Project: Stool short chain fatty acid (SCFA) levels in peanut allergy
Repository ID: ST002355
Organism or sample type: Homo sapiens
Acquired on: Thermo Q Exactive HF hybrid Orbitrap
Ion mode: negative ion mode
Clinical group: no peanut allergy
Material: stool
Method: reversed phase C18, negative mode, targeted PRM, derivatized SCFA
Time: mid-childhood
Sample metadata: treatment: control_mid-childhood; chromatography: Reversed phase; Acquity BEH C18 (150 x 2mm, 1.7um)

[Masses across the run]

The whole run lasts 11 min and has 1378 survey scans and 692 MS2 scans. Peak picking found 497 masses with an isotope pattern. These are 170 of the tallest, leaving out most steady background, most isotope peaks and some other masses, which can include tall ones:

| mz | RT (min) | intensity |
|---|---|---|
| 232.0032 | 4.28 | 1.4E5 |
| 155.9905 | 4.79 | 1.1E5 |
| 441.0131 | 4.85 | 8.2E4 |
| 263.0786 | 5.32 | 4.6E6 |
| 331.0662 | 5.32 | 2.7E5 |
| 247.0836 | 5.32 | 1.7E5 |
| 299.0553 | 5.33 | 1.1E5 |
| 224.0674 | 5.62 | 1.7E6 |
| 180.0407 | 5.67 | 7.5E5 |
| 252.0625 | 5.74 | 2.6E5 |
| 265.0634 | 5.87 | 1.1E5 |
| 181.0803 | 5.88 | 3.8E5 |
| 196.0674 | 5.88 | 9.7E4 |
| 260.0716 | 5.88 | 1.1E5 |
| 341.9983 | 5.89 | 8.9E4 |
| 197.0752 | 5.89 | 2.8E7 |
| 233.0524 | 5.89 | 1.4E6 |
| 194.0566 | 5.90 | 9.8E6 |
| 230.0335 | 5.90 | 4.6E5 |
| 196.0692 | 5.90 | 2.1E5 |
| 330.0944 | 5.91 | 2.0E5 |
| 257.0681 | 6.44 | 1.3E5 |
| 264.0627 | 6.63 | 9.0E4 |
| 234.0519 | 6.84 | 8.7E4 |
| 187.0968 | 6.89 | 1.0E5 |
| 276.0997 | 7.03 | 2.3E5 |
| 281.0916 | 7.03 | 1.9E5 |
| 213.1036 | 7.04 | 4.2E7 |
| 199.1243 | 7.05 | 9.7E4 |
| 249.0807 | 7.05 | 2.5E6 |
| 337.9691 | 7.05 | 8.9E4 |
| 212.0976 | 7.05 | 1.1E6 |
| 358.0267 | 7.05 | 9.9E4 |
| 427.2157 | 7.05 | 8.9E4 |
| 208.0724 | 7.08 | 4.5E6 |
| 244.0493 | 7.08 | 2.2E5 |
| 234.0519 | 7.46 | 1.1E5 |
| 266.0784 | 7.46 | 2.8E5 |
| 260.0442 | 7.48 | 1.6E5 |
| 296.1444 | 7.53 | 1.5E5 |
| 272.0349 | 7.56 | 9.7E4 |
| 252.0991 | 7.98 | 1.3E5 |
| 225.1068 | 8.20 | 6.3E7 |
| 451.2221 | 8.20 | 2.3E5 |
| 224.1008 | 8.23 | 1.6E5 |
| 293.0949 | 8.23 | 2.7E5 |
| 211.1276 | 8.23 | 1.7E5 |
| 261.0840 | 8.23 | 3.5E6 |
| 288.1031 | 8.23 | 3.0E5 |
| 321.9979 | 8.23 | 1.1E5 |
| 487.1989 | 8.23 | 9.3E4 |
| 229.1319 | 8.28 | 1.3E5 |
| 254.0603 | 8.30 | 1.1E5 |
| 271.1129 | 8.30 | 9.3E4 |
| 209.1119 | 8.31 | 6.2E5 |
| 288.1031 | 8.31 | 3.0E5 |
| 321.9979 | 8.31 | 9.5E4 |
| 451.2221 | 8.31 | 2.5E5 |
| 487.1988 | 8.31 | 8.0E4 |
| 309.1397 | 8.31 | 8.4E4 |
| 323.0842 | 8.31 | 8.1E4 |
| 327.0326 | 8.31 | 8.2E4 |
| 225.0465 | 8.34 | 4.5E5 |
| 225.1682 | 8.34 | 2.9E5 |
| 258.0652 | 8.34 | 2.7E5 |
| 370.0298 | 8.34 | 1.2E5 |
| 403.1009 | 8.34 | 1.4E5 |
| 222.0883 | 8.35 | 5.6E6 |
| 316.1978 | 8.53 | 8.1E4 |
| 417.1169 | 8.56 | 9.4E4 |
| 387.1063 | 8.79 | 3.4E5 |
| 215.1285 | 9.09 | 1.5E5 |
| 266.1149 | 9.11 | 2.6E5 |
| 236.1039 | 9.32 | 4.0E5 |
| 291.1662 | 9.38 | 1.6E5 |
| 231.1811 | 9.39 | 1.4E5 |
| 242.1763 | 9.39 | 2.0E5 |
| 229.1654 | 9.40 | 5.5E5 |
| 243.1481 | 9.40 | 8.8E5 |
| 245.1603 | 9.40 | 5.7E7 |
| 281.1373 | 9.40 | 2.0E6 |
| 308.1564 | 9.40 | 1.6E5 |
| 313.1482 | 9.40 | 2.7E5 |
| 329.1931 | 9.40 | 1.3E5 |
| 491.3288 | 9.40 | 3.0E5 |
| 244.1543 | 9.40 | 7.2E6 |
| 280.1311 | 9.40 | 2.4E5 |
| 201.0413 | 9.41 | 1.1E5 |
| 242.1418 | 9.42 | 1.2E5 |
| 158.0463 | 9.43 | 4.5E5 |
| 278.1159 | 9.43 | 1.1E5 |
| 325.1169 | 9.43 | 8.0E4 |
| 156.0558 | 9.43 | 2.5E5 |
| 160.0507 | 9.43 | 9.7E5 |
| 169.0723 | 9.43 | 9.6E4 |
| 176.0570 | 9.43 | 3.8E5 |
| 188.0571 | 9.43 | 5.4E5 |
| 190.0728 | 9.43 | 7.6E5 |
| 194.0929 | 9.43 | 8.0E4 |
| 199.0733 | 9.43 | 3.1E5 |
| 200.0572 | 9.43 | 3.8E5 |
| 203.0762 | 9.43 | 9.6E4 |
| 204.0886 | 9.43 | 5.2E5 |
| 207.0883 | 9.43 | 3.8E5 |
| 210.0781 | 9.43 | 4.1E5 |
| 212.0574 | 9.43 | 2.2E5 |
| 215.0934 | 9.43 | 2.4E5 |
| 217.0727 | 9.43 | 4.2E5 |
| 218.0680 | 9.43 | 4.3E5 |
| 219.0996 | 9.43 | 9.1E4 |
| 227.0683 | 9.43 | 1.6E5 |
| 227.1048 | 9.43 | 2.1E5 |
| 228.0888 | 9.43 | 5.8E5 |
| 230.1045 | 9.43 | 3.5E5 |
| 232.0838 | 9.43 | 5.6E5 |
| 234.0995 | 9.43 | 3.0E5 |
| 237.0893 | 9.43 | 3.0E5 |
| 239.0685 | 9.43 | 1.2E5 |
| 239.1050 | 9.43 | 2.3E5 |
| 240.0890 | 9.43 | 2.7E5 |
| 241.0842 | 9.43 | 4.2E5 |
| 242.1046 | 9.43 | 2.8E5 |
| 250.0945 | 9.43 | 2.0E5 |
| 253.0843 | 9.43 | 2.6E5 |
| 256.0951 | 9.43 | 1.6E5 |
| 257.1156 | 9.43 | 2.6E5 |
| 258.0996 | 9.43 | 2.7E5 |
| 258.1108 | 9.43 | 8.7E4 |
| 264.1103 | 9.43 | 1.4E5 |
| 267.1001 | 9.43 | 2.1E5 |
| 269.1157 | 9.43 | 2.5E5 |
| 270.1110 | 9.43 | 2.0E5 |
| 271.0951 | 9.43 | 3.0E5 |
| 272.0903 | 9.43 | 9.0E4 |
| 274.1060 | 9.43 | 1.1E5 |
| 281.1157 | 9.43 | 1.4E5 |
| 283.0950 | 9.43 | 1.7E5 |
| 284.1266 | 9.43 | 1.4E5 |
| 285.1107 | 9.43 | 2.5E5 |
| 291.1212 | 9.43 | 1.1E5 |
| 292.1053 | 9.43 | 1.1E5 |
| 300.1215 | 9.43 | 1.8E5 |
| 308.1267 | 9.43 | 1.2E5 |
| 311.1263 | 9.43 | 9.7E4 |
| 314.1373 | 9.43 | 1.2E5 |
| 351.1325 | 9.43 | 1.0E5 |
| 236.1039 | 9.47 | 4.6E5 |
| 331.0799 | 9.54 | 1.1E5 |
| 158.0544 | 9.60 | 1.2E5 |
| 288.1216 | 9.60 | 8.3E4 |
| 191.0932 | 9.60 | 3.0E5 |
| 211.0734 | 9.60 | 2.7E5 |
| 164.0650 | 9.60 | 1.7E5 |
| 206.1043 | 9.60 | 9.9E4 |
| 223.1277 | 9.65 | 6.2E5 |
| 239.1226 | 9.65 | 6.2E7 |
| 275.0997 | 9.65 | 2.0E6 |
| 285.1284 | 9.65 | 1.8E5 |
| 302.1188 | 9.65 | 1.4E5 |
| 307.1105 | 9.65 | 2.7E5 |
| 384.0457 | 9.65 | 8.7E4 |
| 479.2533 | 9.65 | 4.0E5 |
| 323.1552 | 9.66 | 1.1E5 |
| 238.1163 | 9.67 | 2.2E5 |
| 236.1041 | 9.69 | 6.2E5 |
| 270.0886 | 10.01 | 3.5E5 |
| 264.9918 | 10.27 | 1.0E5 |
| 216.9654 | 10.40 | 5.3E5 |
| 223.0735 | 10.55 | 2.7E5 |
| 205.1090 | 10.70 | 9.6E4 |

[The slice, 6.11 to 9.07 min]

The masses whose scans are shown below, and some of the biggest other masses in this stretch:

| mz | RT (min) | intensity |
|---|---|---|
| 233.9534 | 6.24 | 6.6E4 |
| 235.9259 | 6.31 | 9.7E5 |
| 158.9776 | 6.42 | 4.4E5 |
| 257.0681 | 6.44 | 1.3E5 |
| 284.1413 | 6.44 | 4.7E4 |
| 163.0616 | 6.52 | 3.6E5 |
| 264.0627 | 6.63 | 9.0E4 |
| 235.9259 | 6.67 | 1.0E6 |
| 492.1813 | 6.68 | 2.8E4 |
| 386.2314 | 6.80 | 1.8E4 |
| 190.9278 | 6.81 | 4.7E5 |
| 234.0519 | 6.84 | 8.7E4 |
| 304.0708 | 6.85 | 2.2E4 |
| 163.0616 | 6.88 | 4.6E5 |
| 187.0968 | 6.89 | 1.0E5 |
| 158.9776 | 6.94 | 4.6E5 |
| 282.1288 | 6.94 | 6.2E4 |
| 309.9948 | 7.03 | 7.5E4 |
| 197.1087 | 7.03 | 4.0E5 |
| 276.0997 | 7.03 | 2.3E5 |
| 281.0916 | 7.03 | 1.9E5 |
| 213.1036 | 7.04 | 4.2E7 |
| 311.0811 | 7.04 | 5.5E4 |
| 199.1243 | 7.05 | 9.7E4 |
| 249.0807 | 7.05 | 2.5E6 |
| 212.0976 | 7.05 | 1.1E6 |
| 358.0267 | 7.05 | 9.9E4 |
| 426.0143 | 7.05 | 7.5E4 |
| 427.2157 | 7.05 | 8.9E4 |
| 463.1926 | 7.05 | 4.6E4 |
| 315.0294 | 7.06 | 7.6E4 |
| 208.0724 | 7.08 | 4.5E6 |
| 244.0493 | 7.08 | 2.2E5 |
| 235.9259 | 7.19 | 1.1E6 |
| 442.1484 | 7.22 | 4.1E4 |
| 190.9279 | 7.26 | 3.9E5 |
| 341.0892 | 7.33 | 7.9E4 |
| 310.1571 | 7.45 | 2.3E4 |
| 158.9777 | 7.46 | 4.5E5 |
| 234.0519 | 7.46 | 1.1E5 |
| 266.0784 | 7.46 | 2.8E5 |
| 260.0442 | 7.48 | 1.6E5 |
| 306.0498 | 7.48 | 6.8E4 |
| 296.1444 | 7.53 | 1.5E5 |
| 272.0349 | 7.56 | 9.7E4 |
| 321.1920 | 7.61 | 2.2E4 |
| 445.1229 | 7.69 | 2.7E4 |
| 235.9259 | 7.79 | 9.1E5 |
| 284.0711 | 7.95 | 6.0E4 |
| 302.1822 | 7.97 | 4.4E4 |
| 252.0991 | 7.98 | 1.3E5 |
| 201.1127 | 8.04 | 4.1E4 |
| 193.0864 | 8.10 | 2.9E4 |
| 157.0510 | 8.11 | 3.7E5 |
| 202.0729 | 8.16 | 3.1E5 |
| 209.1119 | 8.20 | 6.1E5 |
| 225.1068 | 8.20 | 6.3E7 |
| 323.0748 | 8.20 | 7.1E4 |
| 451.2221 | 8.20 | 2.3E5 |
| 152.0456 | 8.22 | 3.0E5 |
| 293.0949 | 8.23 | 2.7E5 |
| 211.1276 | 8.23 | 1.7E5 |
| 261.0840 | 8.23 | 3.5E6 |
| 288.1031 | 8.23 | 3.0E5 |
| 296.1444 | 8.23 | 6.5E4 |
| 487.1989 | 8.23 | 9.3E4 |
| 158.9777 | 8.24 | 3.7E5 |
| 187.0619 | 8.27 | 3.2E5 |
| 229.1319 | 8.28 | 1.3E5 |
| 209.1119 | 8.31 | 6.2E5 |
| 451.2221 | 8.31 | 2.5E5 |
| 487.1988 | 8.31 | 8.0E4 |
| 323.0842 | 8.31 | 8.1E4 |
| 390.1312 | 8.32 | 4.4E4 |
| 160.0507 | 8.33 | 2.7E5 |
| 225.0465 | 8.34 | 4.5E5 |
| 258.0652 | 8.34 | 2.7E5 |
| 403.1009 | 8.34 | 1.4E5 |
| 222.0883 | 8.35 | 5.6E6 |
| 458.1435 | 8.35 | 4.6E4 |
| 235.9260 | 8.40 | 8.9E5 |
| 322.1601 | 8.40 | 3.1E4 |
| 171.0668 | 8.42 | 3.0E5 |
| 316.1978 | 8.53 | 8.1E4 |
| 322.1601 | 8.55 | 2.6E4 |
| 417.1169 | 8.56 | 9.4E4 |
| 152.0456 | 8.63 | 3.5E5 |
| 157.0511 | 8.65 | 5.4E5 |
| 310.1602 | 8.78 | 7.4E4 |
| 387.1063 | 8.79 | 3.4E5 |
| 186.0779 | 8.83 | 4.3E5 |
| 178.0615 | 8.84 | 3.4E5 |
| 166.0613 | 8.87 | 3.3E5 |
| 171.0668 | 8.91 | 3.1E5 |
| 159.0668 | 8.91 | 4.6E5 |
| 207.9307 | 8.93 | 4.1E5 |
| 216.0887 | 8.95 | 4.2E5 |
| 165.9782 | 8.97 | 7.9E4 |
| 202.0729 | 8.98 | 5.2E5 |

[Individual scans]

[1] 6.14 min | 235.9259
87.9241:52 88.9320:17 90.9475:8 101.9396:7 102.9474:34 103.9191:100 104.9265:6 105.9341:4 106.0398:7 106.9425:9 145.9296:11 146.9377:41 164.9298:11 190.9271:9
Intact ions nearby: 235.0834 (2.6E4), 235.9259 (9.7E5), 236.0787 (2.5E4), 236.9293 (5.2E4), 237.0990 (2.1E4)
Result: Likely inorganic or metal-containing ion. (p = 0.80)

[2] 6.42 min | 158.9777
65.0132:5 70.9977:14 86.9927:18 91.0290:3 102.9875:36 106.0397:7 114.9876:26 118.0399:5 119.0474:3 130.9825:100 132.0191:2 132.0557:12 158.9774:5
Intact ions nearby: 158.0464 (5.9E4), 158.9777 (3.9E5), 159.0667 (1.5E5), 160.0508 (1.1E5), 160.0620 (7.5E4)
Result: Mass differences fit CO to 130.9825, CO2 to 114.9876. No confident formula. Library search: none.

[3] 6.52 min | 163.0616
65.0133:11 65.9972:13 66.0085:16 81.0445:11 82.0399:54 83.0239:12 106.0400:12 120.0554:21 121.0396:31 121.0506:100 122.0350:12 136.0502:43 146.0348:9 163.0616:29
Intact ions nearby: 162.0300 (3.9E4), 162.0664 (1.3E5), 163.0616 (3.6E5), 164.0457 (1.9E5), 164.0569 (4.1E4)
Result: Best ion formula, uncertain: C7H7N4O-. The call may need more than this one scan. (p = 0.60).
Fragment ions: m/z 163.0616 precursor; m/z 146.0348 C7H4N3O- (loss of NH3); m/z 136.0502 C6H6N3O- (loss of HCN); m/z 122.0350 C5H4N3O- (loss of C2H3N); m/z 121.0506 C5H5N4- (loss of C2H2O); m/z 121.0396 C6H5N2O- (loss of CH2N2); m/z 120.0554 C6H6N3- (loss of HNCO); m/z 106.0400 C5H4N3- (loss of C2H3NO); m/z 83.0239 C3H3N2O- (loss of C4H4N2); m/z 82.0399 C3H4N3- (loss of C4H3NO)

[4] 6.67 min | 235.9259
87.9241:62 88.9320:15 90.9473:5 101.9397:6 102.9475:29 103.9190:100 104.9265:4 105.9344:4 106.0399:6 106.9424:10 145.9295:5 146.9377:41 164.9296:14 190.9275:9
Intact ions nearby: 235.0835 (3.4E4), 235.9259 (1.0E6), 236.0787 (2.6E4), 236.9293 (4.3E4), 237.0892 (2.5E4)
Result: Likely inorganic or metal-containing ion. (p = 0.80)

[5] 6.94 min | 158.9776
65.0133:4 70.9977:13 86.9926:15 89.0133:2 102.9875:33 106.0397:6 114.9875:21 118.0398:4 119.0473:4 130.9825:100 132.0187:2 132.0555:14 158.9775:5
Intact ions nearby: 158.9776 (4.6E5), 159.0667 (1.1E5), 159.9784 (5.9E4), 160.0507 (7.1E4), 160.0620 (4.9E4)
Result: Likely magnesium adduct ion: MgC2N4O2Na-. (p = 0.54)

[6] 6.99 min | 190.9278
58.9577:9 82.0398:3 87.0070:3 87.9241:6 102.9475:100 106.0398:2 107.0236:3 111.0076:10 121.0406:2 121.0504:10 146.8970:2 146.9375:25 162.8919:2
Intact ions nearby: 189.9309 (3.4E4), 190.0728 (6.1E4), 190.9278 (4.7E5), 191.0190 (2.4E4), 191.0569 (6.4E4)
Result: Likely inorganic or metal-containing ion. (p = 0.80)

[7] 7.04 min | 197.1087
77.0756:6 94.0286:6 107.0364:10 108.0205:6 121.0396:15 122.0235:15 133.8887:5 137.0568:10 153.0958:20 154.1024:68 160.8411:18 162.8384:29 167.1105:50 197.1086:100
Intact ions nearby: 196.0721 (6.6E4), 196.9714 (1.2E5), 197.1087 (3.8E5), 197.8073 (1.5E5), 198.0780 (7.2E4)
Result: Mass differences fit HNCO to 154.1024. No confident formula. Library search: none.

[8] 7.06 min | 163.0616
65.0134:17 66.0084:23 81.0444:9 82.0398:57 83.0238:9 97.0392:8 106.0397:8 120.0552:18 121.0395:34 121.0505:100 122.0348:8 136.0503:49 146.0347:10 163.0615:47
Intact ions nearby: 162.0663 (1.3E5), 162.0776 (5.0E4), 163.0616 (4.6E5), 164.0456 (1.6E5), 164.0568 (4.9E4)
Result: Mass differences fit HCN to 136.0503, C2H2O to 121.0505, HNCO to 120.0552. Low-mass fragments fit 121.0505 C4H9O4-. No confident formula. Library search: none.

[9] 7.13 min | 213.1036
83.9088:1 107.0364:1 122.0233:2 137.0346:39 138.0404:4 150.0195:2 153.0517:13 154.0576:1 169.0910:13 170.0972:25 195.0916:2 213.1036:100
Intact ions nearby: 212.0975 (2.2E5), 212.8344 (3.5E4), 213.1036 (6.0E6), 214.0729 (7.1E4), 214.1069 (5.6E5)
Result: Mass differences fit HNCO to 170.0972. Low-mass fragments fit 170.0972 C12H12N-. No confident formula. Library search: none.

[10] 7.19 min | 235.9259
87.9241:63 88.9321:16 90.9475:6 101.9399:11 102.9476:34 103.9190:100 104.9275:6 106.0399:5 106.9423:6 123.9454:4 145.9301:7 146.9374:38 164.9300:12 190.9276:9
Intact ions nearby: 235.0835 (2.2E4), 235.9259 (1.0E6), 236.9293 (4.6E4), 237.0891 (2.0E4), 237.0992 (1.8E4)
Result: Likely inorganic or metal-containing ion. (p = 0.80)

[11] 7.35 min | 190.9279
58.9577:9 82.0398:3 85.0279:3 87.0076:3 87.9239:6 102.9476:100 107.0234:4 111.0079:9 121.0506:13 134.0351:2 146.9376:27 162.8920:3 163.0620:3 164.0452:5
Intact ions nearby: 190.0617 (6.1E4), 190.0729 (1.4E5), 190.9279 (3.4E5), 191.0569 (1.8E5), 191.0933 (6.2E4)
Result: Likely inorganic or metal-containing ion. (p = 0.80)

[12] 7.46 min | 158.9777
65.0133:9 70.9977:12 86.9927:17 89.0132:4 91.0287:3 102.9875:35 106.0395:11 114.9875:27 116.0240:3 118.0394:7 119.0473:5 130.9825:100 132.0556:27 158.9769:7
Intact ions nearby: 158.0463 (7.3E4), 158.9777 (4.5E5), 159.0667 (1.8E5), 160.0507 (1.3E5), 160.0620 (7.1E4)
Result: Likely magnesium adduct ion: MgC2N4O2Na-. (p = 0.54)

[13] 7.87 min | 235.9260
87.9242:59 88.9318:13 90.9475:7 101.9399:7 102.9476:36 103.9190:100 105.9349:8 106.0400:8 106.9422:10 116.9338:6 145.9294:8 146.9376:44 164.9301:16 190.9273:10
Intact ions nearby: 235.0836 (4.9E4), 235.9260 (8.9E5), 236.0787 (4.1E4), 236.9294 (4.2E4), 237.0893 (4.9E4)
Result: Likely inorganic or metal-containing ion. (p = 0.80)

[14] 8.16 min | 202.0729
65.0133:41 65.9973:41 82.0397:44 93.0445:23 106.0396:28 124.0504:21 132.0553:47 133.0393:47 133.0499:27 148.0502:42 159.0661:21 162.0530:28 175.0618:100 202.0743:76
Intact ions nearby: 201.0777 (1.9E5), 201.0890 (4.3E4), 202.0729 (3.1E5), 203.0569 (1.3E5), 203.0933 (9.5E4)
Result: Mass differences fit HCN to 175.0618, HNCO to 159.0661. Low-mass fragments fit 159.0661 C7H11O4-, 133.0499 C5H9O4-. No confident formula. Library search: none.

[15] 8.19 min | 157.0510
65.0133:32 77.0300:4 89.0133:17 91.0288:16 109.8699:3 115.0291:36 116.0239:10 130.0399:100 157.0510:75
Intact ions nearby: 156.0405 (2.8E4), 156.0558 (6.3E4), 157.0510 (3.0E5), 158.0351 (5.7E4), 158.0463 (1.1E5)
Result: Likely formula C8H6N4 ([M-H]-, ion C8H5N4-). (p = 0.86).
Fragment ions: m/z 157.0510 precursor; m/z 130.0399 C7H4N3- (loss of HCN); m/z 65.0133 C3HN2- (loss of C5H4N2)

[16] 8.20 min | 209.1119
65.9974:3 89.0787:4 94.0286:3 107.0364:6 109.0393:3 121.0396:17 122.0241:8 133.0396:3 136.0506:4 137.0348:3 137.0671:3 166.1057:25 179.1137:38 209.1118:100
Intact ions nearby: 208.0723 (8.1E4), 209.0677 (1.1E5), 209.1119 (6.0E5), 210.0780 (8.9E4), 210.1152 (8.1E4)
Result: Mass differences fit HNCO to 166.1057. No confident formula. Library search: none.

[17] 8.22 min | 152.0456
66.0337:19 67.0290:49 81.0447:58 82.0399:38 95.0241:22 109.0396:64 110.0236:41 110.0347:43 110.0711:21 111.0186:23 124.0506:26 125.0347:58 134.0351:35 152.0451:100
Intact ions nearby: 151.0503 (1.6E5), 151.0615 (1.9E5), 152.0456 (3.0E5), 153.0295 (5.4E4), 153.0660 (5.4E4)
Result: Best ion formula, uncertain: C6H6N3O2-. (p = 0.77).
Fragment ions: m/z 152.0451 precursor; m/z 134.0351 C6H4N3O- (loss of H2O); m/z 125.0347 C5H5N2O2- (loss of HCN); m/z 124.0506 C5H6N3O- (loss of CO); m/z 111.0186 C4H3N2O2- (loss of C2H3N); m/z 110.0347 C4H4N3O- (loss of C2H2O); m/z 110.0236 C5H4NO2- (loss of CH2N2); m/z 109.0396 C5H5N2O- (loss of HNCO); m/z 95.0241 C4H3N2O- (loss of C2H3NO); m/z 82.0399 C3H4N3- (loss of C3H2O2); m/z 81.0447 C4H5N2- (loss of C2HNO2); m/z 67.0290 C3H3N2- (loss of C3H3NO2); m/z 66.0337 C4H4N- (loss of C2H2N2O2)

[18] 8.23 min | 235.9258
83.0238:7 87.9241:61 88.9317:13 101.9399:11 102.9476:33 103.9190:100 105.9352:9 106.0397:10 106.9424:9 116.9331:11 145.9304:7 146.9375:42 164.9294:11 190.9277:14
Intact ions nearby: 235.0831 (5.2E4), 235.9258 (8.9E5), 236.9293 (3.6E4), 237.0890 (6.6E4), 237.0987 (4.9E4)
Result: Likely inorganic or metal-containing ion. (p = 0.80)

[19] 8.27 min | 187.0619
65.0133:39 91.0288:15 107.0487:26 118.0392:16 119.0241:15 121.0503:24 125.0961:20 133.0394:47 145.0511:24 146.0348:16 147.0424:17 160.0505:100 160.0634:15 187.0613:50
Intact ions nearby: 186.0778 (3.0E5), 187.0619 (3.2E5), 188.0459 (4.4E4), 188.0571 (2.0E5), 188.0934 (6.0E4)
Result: Mass differences fit HCN to 160.0505, C2H2O to 145.0511. Low-mass fragments fit 145.0511 C7H5N4-, 121.0503 C4H9O4-. No confident formula. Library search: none.

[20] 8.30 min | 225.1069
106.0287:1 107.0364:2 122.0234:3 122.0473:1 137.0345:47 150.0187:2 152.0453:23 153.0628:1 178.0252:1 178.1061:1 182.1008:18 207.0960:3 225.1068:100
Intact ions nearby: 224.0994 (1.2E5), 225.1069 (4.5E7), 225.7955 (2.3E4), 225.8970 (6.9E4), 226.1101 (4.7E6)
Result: Mass differences fit HNCO to 182.1008. No confident formula. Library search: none.

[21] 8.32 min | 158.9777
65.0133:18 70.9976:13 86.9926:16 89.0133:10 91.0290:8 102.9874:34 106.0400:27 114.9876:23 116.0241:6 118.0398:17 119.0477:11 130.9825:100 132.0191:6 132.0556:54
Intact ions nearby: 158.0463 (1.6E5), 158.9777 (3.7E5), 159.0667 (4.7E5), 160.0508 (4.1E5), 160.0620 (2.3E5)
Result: Likely magnesium adduct ion: MgC2N4O2Na-. (p = 0.54) The spectrum may be mixed.

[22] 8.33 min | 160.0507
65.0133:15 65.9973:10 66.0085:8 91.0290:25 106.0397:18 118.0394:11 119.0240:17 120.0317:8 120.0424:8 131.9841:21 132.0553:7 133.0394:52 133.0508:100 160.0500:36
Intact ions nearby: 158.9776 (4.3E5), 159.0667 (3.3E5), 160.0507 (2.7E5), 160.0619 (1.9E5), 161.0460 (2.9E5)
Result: Mass differences fit HCN to 133.0394. No confident formula. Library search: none. The spectrum may be mixed.

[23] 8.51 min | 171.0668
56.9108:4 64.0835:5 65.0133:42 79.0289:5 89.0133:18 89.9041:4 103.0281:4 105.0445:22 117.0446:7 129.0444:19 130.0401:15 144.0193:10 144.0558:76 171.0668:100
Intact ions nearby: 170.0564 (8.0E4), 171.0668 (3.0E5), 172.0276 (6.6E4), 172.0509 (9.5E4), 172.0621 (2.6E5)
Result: Best ion formula, uncertain: C9H7N4-. Another ion of the same compound would help confirm this. (p = 0.56).
Fragment ions: m/z 171.0668 precursor; m/z 144.0558 C8H6N3- (loss of HCN); m/z 130.0401 C7H4N3- (loss of C2H3N); m/z 129.0444 C8H5N2- (loss of CH2N2); m/z 117.0446 C7H5N2- (loss of C2H2N2); m/z 105.0445 C6H5N2- (loss of C3H2N2)

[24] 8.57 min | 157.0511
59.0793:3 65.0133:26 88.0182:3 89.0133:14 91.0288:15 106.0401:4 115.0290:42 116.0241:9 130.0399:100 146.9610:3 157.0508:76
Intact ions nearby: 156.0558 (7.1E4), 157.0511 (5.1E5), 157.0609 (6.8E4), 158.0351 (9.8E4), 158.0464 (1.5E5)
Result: Likely formula C8H6N4 ([M-H]-, ion C8H5N4-). (p = 0.86).
Fragment ions: m/z 157.0508 precursor; m/z 130.0399 C7H4N3- (loss of HCN); m/z 65.0133 C3HN2- (loss of C5H4N2)

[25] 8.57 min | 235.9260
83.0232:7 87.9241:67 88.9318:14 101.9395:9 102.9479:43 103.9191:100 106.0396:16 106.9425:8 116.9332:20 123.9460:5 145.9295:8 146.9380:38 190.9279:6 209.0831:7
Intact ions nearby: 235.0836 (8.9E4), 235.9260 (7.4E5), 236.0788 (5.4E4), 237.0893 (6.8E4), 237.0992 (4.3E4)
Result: Likely inorganic or metal-containing ion. (p = 0.80)

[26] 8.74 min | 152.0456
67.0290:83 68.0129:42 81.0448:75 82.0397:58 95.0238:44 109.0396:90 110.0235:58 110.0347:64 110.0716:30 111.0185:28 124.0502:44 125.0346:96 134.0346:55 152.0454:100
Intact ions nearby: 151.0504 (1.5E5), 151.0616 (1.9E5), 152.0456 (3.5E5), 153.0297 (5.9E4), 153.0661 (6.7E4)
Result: Best ion formula, uncertain: C6H6N3O2-. (p = 0.77).
Fragment ions: m/z 152.0454 precursor; m/z 134.0346 C6H4N3O- (loss of H2O); m/z 125.0346 C5H5N2O2- (loss of HCN); m/z 124.0502 C5H6N3O- (loss of CO); m/z 110.0347 C4H4N3O- (loss of C2H2O); m/z 110.0235 C5H4NO2- (loss of CH2N2); m/z 109.0396 C5H5N2O- (loss of HNCO); m/z 95.0238 C4H3N2O- (loss of C2H3NO); m/z 81.0448 C4H5N2- (loss of C2HNO2); m/z 67.0290 C3H3N2- (loss of C3H3NO2)

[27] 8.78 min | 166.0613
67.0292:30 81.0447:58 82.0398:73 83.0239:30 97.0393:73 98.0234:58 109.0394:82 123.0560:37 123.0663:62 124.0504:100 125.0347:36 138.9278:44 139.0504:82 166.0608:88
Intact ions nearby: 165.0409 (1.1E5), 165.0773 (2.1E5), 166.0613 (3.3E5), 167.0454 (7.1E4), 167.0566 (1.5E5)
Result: Best ion formula, uncertain: C7H8N3O2-. This scan alone may not settle the call. (p = 0.80).
Fragment ions: m/z 166.0608 precursor; m/z 139.0504 C6H7N2O2- (loss of HCN); m/z 125.0347 C5H5N2O2- (loss of C2H3N); m/z 124.0504 C5H6N3O- (loss of C2H2O); m/z 123.0560 C6H7N2O- (loss of HNCO); m/z 109.0394 C5H5N2O- (loss of C2H3NO); m/z 83.0239 C3H3N2O- (loss of C4H5NO); m/z 82.0398 C3H4N3- (loss of C4H4O2); m/z 81.0447 C4H5N2- (loss of C3H3NO2); m/z 67.0292 C3H3N2- (loss of C4H5NO2)

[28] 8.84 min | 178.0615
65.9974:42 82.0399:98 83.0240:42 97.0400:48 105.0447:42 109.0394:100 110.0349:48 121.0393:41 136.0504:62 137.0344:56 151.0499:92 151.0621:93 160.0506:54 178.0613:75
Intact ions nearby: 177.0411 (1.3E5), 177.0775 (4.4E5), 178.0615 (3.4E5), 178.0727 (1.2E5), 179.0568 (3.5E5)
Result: Likely formula C8H9N3O2 ([M-H]-, ion C8H8N3O2-). This scan alone may not settle the call. (p = 0.81).
Fragment ions: m/z 178.0613 precursor; m/z 160.0506 C8H6N3O- (loss of H2O); m/z 151.0499 C7H7N2O2- (loss of HCN); m/z 137.0344 C6H5N2O2- (loss of C2H3N); m/z 136.0504 C6H6N3O- (loss of C2H2O); m/z 121.0393 C6H5N2O- (loss of C2H3NO); m/z 110.0349 C4H4N3O- (loss of C4H4O); m/z 109.0394 C5H5N2O- (loss of C3H3NO); m/z 105.0447 C6H5N2- (loss of C2H3NO2); m/z 97.0400 C4H5N2O- (loss of C4H3NO); m/z 83.0240 C3H3N2O- (loss of C5H5NO); m/z 82.0399 C3H4N3- (loss of C5H4O2); m/z 65.9974 C3NO-
Candidates for C8H9N3O2 [M-H]-, with the chance of each: Acetylisoniazid, CC(=O)NNC(=O)c1ccncc1, p=0.17; Cn1c(C=O)cc2c1NCC(=O)N2, p=0.04; other, p=0.79

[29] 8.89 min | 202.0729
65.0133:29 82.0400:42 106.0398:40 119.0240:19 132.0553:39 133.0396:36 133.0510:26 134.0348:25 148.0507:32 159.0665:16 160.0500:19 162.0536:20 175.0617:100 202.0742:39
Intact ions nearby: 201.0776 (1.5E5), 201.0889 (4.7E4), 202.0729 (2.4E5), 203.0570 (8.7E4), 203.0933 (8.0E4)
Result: Best ion formula, uncertain: C9H8N5O-. (p = 0.64).
Fragment ions: m/z 202.0742 precursor; m/z 175.0617 C8H7N4O- (loss of HCN); m/z 162.0536 C7H6N4O-•; m/z 159.0665 C8H7N4- (loss of HNCO); m/z 148.0507 C7H6N3O- (loss of C2H2N2); m/z 134.0348 C6H4N3O- (loss of C3H4N2); m/z 133.0510 C6H5N4- (loss of C3H3NO); m/z 133.0396 C7H5N2O- (loss of C2H3N3); m/z 132.0553 C7H6N3- (loss of C2H2N2O); m/z 106.0398 C5H4N3- (loss of C4H4N2O); m/z 82.0400 C3H4N3-; m/z 65.0133 C3HN2-

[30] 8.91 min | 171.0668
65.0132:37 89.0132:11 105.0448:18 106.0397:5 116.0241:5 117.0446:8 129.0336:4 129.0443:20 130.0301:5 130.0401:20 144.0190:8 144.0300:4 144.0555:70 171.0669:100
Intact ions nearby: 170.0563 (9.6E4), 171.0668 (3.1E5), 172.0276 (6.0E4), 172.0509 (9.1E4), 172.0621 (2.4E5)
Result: Best ion formula, uncertain: C9H7N4-. The call may need more than this one scan. (p = 0.61).
Fragment ions: m/z 171.0669 precursor; m/z 144.0555 C8H6N3- (loss of HCN); m/z 130.0401 C7H4N3- (loss of C2H3N); m/z 117.0446 C7H5N2- (loss of C2H2N2); m/z 106.0397 C5H4N3- (loss of C4H3N); m/z 105.0448 C6H5N2- (loss of C3H2N2)
Candidates for C9H8N4 [M-H]-, with the chance of each: 2-(2-phenylhydrazinyl)propanedinitrile, N#CC(C#N)NNc1ccccc1, p=0.11; CC(CC(C#N)C#N)C(C#N)C#N (in silico), p=0.04; 2-ethylpropane-1,1,3,3-tetracarbonitrile, CCC(C(C#N)C#N)C(C#N)C#N, p=0.03; other, p=0.82

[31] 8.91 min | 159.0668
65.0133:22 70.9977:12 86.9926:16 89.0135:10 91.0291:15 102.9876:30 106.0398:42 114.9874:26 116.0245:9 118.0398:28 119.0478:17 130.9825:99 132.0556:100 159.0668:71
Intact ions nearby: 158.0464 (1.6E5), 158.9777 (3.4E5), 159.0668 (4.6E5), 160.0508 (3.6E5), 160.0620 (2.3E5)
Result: Ion formula C8H7N4-; adduct and structure open. Possibly formed in the source. The spectrum may be mixed.

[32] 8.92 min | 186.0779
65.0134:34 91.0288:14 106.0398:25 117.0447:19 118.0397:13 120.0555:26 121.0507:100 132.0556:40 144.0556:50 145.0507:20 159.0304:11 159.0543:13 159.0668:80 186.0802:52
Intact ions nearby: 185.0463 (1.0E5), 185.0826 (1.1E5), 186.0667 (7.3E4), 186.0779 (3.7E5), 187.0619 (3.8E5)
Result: Mass differences fit HCN to 159.0668. Low-mass fragments fit 159.0668 C8H7N4-. No confident formula. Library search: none.

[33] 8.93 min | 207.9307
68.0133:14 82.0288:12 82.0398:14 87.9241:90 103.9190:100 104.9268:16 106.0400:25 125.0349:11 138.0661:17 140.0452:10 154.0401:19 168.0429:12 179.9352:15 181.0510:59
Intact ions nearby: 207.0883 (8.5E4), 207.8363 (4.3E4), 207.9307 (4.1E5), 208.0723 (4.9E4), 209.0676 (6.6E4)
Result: Likely inorganic or metal-containing ion. This scan alone may not settle the call. (p = 0.77)

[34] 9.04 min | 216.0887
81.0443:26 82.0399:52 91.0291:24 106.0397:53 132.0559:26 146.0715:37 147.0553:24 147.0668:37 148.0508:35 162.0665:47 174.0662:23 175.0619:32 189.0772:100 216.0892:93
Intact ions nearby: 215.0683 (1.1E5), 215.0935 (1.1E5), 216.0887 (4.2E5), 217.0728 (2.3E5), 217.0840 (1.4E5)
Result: Best ion formula, uncertain: C10H10N5O-. (p = 0.76).
Fragment ions: m/z 216.0892 precursor; m/z 189.0772 C9H9N4O- (loss of HCN); m/z 175.0619 C8H7N4O- (loss of C2H3N); m/z 174.0662 C9H8N3O- (loss of CH2N2); m/z 162.0665 C8H8N3O- (loss of C2H2N2); m/z 148.0508 C7H6N3O- (loss of C3H4N2); m/z 147.0668 C7H7N4- (loss of C3H3NO); m/z 147.0553 C8H7N2O- (loss of C2H3N3); m/z 146.0715 C8H8N3- (loss of C2H2N2O); m/z 132.0559 C7H6N3- (loss of C3H4N2O); m/z 106.0397 C5H4N3-; m/z 91.0291 C5H3N2-; m/z 82.0399 C3H4N3-

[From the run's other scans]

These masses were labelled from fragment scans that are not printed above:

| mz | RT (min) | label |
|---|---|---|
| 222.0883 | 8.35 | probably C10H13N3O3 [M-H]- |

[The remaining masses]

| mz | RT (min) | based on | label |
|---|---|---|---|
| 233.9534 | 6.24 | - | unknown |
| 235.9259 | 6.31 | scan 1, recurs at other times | probably an inorganic or metal-containing ion (perhaps background, or a peak's tail) |
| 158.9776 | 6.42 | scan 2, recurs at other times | unknown (perhaps background, or a peak's tail) |
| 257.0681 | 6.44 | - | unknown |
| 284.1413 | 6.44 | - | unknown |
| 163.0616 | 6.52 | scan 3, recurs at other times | tentatively C7H7N4O- (perhaps background, or a peak's tail) |
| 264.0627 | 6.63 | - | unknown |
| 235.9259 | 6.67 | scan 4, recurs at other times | probably an inorganic or metal-containing ion (perhaps background, or a peak's tail) |
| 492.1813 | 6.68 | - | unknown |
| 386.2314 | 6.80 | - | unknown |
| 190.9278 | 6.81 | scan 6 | probably an inorganic or metal-containing ion |
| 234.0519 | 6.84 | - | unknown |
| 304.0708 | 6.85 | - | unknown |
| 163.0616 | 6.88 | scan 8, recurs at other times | unknown (perhaps background, or a peak's tail) |
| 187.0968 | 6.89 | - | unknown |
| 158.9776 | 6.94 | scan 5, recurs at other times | probably a magnesium adduct ion (perhaps background, or a peak's tail) |
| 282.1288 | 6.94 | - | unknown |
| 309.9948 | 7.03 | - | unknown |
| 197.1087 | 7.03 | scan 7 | unknown |
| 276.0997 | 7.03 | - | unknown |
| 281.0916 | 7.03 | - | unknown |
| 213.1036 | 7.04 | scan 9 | unknown |
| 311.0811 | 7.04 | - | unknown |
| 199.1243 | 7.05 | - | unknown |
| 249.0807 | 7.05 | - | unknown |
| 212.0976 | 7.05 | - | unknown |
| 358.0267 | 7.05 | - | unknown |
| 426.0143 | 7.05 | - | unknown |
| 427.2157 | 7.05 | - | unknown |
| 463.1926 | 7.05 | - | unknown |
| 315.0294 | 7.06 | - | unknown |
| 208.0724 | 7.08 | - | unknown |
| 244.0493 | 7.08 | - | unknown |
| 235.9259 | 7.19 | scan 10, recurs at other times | probably an inorganic or metal-containing ion (perhaps background, or a peak's tail) |
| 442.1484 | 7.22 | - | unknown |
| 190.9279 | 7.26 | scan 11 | probably an inorganic or metal-containing ion |
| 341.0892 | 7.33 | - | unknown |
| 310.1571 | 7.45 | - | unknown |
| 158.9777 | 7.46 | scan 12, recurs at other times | probably a magnesium adduct ion (perhaps background, or a peak's tail) |
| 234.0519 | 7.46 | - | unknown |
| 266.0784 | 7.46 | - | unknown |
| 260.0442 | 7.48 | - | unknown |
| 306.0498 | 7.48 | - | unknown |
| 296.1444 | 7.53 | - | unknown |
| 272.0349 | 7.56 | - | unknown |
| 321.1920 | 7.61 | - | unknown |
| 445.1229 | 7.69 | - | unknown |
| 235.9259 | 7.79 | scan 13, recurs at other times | probably an inorganic or metal-containing ion (perhaps background, or a peak's tail) |
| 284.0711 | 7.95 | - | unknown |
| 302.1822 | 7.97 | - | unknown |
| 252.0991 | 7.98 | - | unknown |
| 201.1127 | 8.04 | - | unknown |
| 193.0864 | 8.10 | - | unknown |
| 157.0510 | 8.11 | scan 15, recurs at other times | probably C8H6N4 [M-H]- (perhaps background, or a peak's tail) |
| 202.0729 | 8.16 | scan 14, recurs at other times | unknown (perhaps background, or a peak's tail) |
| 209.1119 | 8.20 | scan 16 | unknown |
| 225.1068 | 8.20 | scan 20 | unknown |
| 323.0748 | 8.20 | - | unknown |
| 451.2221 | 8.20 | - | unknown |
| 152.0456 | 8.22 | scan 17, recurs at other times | tentatively C6H6N3O2- (perhaps background, or a peak's tail) |
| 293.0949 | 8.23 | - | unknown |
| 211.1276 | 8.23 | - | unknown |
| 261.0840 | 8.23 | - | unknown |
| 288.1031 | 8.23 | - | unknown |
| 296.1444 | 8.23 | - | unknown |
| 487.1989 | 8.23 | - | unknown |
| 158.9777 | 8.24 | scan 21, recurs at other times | probably a magnesium adduct ion (perhaps background, or a peak's tail) |
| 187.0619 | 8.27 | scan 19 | unknown |
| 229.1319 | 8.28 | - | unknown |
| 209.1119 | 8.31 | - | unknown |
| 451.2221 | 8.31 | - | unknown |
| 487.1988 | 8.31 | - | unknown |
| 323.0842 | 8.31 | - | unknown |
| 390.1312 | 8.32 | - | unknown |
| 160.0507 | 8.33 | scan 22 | unknown |
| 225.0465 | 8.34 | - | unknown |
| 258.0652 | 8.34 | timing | probably [M+Cl]- of the molecule that gives 222.0883 (C10H13N3O3) |
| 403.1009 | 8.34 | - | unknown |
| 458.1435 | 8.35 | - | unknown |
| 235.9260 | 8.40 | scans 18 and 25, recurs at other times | probably an inorganic or metal-containing ion (perhaps background, or a peak's tail) |
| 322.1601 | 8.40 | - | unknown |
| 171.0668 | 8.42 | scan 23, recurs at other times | tentatively C9H7N4- (perhaps background, or a peak's tail) |
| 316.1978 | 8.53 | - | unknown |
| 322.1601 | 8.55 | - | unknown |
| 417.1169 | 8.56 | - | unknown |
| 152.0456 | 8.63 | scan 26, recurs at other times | tentatively C6H6N3O2- (perhaps background, or a peak's tail) |
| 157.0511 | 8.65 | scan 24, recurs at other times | probably C8H6N4 [M-H]- (perhaps background, or a peak's tail) |
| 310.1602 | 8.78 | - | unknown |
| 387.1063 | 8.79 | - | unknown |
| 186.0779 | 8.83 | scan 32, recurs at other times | unknown (perhaps background, or a peak's tail) |
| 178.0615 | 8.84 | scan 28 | probably C8H9N3O2 [M-H]- |
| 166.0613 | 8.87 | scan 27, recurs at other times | tentatively C7H8N3O2- (perhaps background, or a peak's tail) |
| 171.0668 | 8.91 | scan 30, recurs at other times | tentatively C9H7N4- (perhaps background, or a peak's tail) |
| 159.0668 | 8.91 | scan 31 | probably C8H7N4- (the spectrum may be mixed) |
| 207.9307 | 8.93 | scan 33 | probably an inorganic or metal-containing ion |
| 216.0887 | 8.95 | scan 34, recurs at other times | tentatively C10H10N5O- (perhaps background, or a peak's tail) |
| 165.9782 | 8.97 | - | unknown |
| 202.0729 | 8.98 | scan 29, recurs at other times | tentatively C9H8N5O- (perhaps background, or a peak's tail) |

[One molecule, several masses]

- At 8.35 min, 2 masses probably come from one molecule, C10H13N3O3: 222.0883 [M-H]- and 258.0652 [M+Cl]-.